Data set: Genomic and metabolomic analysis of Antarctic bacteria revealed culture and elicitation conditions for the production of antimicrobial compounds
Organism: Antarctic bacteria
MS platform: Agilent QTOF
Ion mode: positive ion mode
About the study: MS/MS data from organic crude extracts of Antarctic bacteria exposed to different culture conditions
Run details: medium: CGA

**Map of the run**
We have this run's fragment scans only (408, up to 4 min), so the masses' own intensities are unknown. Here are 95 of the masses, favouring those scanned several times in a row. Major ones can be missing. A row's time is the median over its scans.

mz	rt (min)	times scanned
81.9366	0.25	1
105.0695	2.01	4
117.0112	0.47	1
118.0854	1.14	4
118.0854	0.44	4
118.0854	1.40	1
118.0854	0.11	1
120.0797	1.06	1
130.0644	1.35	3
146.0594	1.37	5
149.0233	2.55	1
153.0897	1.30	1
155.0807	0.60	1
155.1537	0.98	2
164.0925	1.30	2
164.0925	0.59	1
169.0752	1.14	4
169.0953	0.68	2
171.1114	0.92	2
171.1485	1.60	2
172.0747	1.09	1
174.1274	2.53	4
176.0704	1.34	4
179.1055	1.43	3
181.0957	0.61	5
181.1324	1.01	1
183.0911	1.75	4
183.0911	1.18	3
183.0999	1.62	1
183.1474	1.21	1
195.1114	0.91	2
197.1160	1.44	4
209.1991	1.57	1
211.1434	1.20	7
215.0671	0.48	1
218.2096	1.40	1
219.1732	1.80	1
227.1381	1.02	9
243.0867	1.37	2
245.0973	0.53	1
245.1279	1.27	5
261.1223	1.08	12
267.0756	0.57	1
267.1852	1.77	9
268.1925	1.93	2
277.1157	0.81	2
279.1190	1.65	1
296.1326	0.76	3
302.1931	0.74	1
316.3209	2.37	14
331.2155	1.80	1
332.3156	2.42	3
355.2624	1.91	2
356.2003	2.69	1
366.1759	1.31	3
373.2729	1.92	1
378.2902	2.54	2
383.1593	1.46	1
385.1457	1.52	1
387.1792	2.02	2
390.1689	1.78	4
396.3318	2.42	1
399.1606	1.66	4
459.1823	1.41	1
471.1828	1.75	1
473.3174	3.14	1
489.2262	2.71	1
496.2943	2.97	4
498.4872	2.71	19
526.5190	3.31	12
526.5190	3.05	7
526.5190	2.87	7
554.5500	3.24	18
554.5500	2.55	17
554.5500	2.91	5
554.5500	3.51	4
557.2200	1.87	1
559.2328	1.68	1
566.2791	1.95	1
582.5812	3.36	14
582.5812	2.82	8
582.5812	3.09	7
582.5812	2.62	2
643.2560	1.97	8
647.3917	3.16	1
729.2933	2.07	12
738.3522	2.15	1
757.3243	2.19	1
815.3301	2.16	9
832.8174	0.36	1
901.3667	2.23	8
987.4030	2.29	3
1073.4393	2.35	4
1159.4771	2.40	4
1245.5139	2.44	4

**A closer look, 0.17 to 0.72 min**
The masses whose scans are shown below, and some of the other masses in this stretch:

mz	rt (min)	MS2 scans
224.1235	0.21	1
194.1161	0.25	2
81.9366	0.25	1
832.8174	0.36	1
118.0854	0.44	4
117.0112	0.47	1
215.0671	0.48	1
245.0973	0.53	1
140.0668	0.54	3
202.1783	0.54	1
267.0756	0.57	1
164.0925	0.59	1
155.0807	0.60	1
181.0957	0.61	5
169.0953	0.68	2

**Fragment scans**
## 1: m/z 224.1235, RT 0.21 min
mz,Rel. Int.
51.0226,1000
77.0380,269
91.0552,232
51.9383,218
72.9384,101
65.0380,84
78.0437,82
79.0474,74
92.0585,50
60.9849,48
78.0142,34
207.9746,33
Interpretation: Tentative formulas, best first: C7H18N3O5+ 0.18. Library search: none.

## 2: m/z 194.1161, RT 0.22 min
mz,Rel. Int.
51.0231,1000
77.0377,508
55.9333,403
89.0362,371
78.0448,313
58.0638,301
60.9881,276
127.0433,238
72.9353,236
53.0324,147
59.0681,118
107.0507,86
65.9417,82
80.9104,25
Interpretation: Likely formula C11H15NO2 ([M+H]+, ion C11H16NO2+). A better scan would help confirm this.
Structure candidates for C11H15NO2 [M+H]+, most likely first:
- C=CCc1cc(O)c(CCN)cc1O (in silico) 0.06
- 3,4-Methylenedioxy-N-methylamphetamine (MDMA), CNC(C)Cc1ccc2c(c1)OCO2 0.04
- none of these 0.90
Peaks:
- 77.0377 = C6H5+
- 58.0638 = C3H8N+
- 51.0231 = C4H3+

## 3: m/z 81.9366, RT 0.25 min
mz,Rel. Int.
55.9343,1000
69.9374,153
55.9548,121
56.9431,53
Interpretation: Reads as inorganic or metal-containing ion.

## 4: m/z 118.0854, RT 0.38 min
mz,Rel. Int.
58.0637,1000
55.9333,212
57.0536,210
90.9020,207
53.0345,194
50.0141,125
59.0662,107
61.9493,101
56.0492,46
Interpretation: The ion is C5H12NO2+. A better scan would help confirm this.
Peaks:
- 58.0637 = C3H8N+ loss of C2H4O2
- 56.0492 = C3H6N+ loss of C2H6O2

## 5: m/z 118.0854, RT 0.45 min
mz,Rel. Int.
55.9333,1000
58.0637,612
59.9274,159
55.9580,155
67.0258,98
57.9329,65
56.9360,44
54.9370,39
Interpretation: The ion is C5H12NO2+. Much of the strong signal is not assigned to this ion.

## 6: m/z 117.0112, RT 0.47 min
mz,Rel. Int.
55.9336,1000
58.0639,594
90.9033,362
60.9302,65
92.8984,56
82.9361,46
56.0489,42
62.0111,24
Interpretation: Reads as inorganic or metal-containing ion.

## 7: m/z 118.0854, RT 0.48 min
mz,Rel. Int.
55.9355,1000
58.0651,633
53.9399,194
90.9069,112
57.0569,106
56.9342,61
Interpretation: Ion formula probably C5H12NO2+. Much of the strong signal is not assigned to this ion.

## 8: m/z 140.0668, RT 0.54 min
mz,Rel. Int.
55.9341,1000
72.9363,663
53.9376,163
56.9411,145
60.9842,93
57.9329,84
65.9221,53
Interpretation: Ion formula probably C5H11NNaO2+. This ion alone may not settle the call. Much of the strong signal is not assigned to this ion.

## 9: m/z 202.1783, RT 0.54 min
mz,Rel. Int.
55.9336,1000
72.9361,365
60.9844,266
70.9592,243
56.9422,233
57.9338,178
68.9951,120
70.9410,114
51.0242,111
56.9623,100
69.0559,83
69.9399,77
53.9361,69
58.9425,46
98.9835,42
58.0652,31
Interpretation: Ion formula probably C11H24NO2+. A better scan would help confirm this. Much of the strong signal is not assigned to this ion.

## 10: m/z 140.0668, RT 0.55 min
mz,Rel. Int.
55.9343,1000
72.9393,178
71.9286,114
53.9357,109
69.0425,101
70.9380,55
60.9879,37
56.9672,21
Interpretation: Reads as inorganic or metal-containing ion.

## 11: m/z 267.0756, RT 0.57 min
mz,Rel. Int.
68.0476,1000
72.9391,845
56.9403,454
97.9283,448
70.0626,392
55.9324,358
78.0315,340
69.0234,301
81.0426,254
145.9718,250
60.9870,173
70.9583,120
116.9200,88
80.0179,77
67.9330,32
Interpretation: Ion formula probably C15H11N2O3+. A better scan would help confirm this. Much of the strong signal is not assigned to this ion.

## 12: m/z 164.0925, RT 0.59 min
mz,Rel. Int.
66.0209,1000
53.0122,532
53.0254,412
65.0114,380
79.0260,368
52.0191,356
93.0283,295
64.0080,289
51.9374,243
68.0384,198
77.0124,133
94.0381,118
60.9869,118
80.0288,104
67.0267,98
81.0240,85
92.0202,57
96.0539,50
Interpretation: [M+H]+ of C7H9N5; best candidate, uncertain: 6-dimethylaminopurine, CN(C)c1ncnc2nc[nH]c12. A better scan would help confirm this.
Structure candidates for C7H9N5 [M+H]+, most likely first:
- 6-dimethylaminopurine, CN(C)c1ncnc2nc[nH]c12 0.51
- N,N-dimethylpurin-4-amine, CN(C)C12N=CN=CC1=NC=N2 0.04
- none of these 0.45
Peaks:
- 96.0539 = C4H6N3+ loss of C3H4N2
- 94.0381 = C4H4N3+ loss of C3H6N2
- 77.0124 = C4HN2+ loss of C3H9N3
- 53.0122 = C2HN2+
- 52.0191 = C3H2N+

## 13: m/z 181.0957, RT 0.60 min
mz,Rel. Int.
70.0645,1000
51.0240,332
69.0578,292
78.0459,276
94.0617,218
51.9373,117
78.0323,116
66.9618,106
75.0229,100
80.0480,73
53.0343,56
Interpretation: The ion is C9H13N2O2+. A better scan would help confirm this.
Peaks:
- 78.0323 = C5H4N+
- 70.0645 = C4H8N+
- 51.0240 = C4H3+

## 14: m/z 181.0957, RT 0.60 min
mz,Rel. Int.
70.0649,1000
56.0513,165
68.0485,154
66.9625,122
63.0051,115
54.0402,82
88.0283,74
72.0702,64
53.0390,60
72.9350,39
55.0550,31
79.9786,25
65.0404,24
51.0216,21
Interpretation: The ion is C9H13N2O2+. A better scan would help confirm this.
Peaks:
- 70.0649 = C4H8N+
- 68.0485 = C4H6N+
- 53.0390 = C4H5+

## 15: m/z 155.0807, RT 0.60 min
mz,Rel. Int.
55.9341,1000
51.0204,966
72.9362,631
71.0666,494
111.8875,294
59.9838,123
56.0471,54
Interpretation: The ion is C7H11N2O2+. A better scan would help confirm this. Much of the strong signal is not assigned to this ion.

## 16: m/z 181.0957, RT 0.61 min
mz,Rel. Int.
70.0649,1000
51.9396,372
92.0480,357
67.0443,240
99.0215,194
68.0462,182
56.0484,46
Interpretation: The ion is C9H13N2O2+. A better scan would help confirm this.
Peaks:
- 92.0480 = C6H6N+ loss of C3H7NO2
- 70.0649 = C4H8N+
- 56.0484 = C3H6N+

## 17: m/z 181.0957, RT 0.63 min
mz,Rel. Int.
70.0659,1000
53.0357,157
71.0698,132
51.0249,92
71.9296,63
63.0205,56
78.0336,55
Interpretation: The ion is C9H13N2O2+. A better scan would help confirm this.
Peaks:
- 78.0336 = C5H4N+
- 70.0659 = C4H8N+

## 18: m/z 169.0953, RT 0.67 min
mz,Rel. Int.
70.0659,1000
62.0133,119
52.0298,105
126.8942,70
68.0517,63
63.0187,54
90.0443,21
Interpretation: Likely formula C8H12N2O2 ([M+H]+, ion C8H13N2O2+). A better scan would help confirm this.
Peaks:
- 70.0659 = C4H8N+ loss of C4H5NO2

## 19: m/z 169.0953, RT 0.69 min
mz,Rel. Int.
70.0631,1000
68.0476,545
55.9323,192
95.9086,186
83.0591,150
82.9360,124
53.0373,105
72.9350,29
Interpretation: The ion is C8H13N2O2+. A better scan would help confirm this. Much of the strong signal is not assigned to this ion.

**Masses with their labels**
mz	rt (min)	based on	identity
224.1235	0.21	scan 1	no label
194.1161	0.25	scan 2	probably C11H15NO2 [M+H]+
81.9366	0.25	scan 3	probably an inorganic or metal-containing ion
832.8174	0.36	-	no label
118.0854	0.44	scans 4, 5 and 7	probably C5H12NO2+
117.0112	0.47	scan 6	probably an inorganic or metal-containing ion
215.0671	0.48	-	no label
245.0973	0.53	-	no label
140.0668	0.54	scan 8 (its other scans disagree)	tentatively C5H11NNaO2+ (the spectrum may be mixed)
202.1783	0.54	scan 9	tentatively C11H24NO2+ (the spectrum may be mixed)
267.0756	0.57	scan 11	tentatively C15H11N2O3+ (the spectrum may be mixed)
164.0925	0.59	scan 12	tentatively 6-dimethylaminopurine, C7H9N5 [M+H]+
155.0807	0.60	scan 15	probably C7H11N2O2+ (the spectrum may be mixed)
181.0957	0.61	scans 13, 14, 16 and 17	probably C9H13N2O2+
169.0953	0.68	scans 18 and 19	probably C8H12N2O2 [M+H]+